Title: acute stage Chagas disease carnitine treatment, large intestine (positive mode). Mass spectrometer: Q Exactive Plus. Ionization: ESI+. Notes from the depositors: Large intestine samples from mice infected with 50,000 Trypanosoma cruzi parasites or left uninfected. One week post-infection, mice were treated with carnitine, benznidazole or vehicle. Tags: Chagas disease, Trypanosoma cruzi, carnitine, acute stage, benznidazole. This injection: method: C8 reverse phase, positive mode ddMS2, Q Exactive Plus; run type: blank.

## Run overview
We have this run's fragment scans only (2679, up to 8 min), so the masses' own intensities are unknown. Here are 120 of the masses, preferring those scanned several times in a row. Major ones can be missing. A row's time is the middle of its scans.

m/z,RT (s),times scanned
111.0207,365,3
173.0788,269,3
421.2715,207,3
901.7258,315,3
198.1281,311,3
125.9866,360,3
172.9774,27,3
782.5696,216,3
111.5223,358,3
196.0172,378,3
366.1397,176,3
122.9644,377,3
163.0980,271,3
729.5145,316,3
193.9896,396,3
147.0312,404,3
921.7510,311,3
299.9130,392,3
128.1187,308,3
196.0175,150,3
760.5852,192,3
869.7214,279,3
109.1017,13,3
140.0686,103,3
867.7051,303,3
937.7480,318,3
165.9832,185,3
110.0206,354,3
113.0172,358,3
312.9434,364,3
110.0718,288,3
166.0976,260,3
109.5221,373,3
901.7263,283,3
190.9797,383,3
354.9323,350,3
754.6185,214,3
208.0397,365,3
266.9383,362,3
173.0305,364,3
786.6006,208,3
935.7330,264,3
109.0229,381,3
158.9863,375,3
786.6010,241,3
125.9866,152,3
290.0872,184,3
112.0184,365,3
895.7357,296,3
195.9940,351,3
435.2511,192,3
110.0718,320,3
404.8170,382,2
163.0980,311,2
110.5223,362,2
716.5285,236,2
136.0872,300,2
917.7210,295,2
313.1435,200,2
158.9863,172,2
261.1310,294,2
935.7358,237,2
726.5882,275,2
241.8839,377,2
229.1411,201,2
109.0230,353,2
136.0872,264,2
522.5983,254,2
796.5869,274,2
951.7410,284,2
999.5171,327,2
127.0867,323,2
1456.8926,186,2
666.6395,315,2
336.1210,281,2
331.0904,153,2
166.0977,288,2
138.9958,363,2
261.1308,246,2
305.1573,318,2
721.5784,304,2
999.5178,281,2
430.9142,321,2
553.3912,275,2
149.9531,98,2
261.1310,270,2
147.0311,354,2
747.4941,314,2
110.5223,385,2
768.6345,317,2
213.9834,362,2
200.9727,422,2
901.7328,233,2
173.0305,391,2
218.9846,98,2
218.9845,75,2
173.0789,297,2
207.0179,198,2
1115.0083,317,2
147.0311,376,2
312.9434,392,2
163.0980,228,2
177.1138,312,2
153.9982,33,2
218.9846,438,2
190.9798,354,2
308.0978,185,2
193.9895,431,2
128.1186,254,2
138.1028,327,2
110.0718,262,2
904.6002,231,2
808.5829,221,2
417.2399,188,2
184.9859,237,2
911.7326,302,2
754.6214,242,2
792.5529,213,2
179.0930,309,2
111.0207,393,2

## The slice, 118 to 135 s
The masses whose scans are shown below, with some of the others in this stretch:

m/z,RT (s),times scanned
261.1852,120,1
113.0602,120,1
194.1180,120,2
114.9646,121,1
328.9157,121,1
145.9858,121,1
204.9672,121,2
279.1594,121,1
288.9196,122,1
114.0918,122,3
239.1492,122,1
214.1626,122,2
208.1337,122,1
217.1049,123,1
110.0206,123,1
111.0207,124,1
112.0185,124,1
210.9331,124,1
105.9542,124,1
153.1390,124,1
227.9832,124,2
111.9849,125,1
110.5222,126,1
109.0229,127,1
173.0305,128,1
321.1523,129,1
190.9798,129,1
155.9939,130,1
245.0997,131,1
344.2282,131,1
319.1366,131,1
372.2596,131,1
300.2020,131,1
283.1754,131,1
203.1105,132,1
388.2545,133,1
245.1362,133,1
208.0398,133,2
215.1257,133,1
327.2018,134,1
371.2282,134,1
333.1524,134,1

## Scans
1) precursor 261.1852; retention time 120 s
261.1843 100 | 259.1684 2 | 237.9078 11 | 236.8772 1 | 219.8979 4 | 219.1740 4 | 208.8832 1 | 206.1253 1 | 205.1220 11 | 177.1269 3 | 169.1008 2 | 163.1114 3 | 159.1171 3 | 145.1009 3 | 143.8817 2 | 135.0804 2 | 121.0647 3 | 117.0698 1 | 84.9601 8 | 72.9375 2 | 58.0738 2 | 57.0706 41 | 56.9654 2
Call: Ion C17H25O2+, likely [M+H]+ of C17H24O2; structure open. A better scan would help confirm this. (p = 0.79).
Peak formulas, by exact mass:
- m/z 261.1843 C17H25O2+ (precursor)
- m/z 219.1740 C15H23O+
- m/z 205.1220 C13H17O2+
- m/z 177.1269 C12H17O+
- m/z 163.1114 C11H15O+
- m/z 159.1171 C12H15+
- m/z 145.1009 C11H13+
- m/z 135.0804 C9H11O+
- m/z 121.0647 C8H9O+
- m/z 57.0706 C4H9+

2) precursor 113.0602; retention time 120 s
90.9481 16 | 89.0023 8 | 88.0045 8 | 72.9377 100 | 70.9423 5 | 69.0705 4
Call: Tentative composition C6H9O2+. This spectrum alone may not be enough to confirm it. Some main peaks are unassigned, so the spectrum may be mixed.

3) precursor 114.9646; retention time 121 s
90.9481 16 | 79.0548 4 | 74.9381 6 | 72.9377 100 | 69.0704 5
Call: Likely inorganic or metal-containing ion. (p = 0.80)

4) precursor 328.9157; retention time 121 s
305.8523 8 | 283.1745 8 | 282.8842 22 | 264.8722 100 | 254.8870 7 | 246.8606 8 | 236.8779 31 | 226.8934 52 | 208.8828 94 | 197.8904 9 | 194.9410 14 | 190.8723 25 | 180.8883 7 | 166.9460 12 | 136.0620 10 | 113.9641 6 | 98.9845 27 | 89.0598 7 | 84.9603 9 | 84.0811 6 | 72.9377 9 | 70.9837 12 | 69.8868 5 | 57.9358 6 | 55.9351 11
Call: Likely inorganic or metal-containing ion. (p = 0.80)

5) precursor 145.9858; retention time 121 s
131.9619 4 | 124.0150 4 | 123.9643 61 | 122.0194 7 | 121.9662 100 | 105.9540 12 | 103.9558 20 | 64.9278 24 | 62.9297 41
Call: Likely inorganic or metal-containing ion. (p = 0.80)

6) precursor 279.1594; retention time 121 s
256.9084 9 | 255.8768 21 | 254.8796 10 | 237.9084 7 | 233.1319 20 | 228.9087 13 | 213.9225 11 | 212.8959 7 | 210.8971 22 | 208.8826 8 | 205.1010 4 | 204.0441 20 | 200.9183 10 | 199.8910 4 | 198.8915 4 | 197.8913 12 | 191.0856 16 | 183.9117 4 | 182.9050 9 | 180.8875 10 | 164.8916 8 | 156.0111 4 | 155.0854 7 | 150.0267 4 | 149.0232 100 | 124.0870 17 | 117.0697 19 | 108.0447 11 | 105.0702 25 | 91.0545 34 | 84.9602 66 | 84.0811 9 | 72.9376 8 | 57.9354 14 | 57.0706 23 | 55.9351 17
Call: Ion formula C16H23O4+; adduct and structure open.

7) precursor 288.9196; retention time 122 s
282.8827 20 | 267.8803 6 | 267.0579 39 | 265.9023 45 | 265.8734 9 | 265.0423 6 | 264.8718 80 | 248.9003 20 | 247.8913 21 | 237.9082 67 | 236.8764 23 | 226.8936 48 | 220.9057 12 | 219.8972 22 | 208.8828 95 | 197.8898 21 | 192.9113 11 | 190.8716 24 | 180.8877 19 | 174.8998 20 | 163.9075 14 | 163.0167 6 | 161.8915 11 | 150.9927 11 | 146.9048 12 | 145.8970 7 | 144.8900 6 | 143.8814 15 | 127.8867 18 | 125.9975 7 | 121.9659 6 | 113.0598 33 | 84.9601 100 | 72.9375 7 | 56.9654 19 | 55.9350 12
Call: Likely inorganic or metal-containing ion. (p = 0.80)

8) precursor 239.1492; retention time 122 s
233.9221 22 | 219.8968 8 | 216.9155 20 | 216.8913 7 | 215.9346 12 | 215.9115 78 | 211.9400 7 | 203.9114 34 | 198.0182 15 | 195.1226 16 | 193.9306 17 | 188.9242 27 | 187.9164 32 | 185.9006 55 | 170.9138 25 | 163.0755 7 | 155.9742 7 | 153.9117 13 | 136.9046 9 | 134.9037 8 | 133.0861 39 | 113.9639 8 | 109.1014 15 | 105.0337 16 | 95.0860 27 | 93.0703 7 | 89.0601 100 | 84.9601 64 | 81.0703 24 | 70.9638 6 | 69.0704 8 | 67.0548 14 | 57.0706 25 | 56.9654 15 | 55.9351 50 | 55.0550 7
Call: Tentative composition C10H23O6+. Some main peaks are unassigned, so the spectrum may be mixed.

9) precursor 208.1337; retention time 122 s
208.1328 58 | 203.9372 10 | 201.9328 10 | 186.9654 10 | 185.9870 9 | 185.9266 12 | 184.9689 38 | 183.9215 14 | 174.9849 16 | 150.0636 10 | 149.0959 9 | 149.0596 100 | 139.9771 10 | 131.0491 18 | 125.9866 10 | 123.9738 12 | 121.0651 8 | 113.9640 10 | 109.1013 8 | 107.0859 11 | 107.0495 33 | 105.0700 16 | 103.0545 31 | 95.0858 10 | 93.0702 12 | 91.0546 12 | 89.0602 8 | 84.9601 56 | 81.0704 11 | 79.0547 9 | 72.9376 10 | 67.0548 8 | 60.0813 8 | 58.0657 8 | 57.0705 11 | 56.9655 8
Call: Ion formula C12H18NO2+; adduct and structure open. (p = 0.98).
Peak formulas, by exact mass:
- m/z 208.1328 C12H18NO2+ (precursor)
- m/z 149.0959 C10H13O+
- m/z 149.0596 C9H9O2+
- m/z 131.0491 C9H7O+
- m/z 121.0651 C8H9O+
- m/z 109.1013 C8H13+
- m/z 107.0859 C8H11+
- m/z 107.0495 C7H7O+
- m/z 105.0700 C8H9+
- m/z 103.0545 C8H7+
- m/z 95.0858 C7H11+
- m/z 93.0702 C7H9+
- m/z 91.0546 C7H7+
- m/z 81.0704 C6H9+
- m/z 79.0547 C6H7+
- m/z 67.0548 C5H7+
- m/z 60.0813 C3H10N+
- m/z 58.0657 C3H8N+
- m/z 57.0705 C4H9+

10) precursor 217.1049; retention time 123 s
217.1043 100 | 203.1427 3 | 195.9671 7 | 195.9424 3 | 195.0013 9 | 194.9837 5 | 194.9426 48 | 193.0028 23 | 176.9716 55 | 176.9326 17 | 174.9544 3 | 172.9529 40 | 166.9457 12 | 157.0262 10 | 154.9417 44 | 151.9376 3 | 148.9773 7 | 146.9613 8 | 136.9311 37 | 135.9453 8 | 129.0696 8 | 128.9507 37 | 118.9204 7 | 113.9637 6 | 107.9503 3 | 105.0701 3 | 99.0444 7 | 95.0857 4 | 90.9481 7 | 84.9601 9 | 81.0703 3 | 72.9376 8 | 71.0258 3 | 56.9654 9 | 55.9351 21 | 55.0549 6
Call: Tentative composition C8H18NaO5+. This spectrum alone may not be enough to confirm it. Some main peaks are unassigned, so the spectrum may be mixed.

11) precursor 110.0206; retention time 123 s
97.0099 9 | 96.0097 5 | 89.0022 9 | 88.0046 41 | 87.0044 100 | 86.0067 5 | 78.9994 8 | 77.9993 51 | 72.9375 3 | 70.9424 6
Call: Likely inorganic or metal-containing ion. (p = 0.91)

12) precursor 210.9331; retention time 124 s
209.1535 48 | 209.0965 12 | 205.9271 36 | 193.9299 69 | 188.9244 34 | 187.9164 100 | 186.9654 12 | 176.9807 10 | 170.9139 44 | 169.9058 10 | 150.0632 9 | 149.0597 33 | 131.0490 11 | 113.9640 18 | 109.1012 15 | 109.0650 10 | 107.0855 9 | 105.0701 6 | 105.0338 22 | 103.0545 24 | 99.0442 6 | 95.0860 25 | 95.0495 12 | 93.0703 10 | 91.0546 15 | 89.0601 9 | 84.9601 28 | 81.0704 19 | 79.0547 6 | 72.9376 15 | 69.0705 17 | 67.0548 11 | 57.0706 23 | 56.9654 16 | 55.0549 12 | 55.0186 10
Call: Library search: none. No formula scored well.

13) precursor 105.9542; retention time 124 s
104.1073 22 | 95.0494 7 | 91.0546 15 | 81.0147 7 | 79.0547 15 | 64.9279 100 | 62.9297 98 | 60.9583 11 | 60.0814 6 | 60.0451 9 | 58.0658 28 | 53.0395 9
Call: Likely inorganic or metal-containing ion. A better scan would help confirm this. (p = 0.78)

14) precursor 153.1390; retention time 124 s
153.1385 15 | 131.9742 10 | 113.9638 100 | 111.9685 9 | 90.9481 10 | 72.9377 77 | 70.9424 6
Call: Tentative composition C9H17N2+. Another ion of the same compound would help confirm this. Some main peaks are unassigned, so the spectrum may be mixed.

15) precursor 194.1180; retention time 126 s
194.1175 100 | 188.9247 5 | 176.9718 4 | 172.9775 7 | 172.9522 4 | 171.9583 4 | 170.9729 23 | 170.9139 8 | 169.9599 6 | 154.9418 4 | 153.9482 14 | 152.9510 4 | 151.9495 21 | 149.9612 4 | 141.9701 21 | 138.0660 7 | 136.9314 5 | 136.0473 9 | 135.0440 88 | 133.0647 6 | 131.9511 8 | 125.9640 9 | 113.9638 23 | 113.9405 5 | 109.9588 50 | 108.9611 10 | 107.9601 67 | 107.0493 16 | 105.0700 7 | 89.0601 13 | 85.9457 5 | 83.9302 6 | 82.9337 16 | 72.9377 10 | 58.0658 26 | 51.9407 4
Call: Ion C11H16NO2+, likely [M+H]+ of C11H15NO2; structure open. Some main peaks are unassigned, so the spectrum may be mixed.

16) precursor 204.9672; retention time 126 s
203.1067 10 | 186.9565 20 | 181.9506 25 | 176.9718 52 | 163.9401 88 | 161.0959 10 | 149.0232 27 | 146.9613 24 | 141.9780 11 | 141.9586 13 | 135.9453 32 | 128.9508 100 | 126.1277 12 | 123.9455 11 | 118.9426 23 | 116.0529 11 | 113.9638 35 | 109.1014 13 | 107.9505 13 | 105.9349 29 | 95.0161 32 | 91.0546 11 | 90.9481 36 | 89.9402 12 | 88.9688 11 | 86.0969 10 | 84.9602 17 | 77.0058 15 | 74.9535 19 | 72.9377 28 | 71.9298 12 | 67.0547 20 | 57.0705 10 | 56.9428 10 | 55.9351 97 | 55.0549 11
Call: Likely inorganic or metal-containing ion. (p = 0.80)

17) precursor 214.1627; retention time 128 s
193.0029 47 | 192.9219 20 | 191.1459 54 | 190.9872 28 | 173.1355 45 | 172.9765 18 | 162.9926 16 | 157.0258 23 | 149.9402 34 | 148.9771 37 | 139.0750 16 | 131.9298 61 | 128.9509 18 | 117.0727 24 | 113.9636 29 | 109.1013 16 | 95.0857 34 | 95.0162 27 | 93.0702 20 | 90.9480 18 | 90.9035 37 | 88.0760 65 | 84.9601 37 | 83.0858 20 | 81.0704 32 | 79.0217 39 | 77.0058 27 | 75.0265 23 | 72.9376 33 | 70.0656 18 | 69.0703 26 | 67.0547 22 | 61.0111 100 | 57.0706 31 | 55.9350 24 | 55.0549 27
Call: Tentative composition C12H24NS+. This spectrum alone may not be enough to confirm it. Some main peaks are unassigned, so the spectrum may be mixed.

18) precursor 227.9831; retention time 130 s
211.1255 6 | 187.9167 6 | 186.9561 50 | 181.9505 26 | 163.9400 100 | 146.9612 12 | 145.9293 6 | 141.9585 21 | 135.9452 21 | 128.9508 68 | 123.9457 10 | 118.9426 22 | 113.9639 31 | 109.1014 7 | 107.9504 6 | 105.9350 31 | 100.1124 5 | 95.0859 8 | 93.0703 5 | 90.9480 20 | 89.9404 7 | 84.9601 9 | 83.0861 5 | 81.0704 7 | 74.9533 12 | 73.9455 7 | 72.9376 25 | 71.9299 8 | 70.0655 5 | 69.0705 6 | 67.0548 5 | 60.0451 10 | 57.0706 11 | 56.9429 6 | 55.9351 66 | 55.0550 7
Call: Likely inorganic or metal-containing ion. (p = 0.80)

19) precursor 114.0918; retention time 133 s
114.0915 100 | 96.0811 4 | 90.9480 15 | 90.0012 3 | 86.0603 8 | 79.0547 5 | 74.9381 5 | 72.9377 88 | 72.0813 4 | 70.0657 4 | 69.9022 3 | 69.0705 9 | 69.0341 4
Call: Tentative composition C6H12NO+.

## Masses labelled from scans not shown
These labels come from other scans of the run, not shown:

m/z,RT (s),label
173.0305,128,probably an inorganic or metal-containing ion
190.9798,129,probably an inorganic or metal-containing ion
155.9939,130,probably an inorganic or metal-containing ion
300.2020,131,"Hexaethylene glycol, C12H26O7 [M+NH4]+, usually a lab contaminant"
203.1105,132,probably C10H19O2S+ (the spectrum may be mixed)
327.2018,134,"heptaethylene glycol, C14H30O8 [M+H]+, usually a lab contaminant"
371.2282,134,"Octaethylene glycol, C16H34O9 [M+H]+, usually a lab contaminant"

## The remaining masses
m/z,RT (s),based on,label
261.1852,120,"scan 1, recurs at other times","probably C17H24O2 [M+H]+ (perhaps background, or a peak's tail)"
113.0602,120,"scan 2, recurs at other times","tentatively C6H9O2+ (the spectrum may be mixed) (perhaps background, or a peak's tail)"
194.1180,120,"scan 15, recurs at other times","probably C11H15NO2 [M+H]+ (the spectrum may be mixed) (perhaps background, or a peak's tail)"
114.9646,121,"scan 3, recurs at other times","probably an inorganic or metal-containing ion (perhaps background, or a peak's tail)"
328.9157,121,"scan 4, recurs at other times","probably an inorganic or metal-containing ion (perhaps background, or a peak's tail)"
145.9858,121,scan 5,probably an inorganic or metal-containing ion
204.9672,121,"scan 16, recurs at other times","probably an inorganic or metal-containing ion (perhaps background, or a peak's tail)"
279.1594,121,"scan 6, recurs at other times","probably C16H23O4+ (perhaps background, or a peak's tail)"
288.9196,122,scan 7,probably an inorganic or metal-containing ion
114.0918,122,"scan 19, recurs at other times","tentatively C6H12NO+ (perhaps background, or a peak's tail)"
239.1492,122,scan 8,"tentatively C10H23O6+ (the spectrum may be mixed), in a PEG-type series, so probably a contaminant"
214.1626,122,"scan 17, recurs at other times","tentatively C12H24NS+ (the spectrum may be mixed) (perhaps background, or a peak's tail)"
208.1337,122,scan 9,C12H18NO2+
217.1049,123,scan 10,tentatively C8H18NaO5+ (the spectrum may be mixed)
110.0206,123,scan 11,probably an inorganic or metal-containing ion
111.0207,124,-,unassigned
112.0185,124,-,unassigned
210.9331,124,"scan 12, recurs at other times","unassigned (perhaps background, or a peak's tail)"
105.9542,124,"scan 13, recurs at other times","probably an inorganic or metal-containing ion (perhaps background, or a peak's tail)"
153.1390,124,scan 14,tentatively C9H17N2+ (the spectrum may be mixed)
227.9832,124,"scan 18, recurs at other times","probably an inorganic or metal-containing ion (perhaps background, or a peak's tail)"
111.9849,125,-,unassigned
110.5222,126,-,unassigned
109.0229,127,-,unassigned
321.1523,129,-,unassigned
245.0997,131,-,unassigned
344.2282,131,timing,"probably [M+NH4]+ of the molecule that gives 327.2018 (heptaethylene glycol), usually a lab contaminant"
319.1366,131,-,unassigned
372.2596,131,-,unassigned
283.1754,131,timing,"probably [M+H]+ of the molecule that gives 300.2020 (Hexaethylene glycol), usually a lab contaminant"
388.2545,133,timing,"probably [M+NH4]+ of the molecule that gives 371.2282 (Octaethylene glycol), usually a lab contaminant"
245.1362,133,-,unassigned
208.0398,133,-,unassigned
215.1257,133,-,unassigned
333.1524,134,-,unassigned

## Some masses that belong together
- At 131 s, 2 masses probably come from one molecule, Hexaethylene glycol (C12H26O7), usually a lab contaminant: 300.2020 [M+NH4]+ and 283.1754 [M+H]+.
- At 134 s, 2 masses probably come from one molecule, heptaethylene glycol (C14H30O8), usually a lab contaminant: 327.2018 [M+H]+ and 344.2282 [M+NH4]+.
- At 134 s, 2 masses probably come from one molecule, Octaethylene glycol (C16H34O9), usually a lab contaminant: 371.2282 [M+H]+ and 388.2545 [M+NH4]+.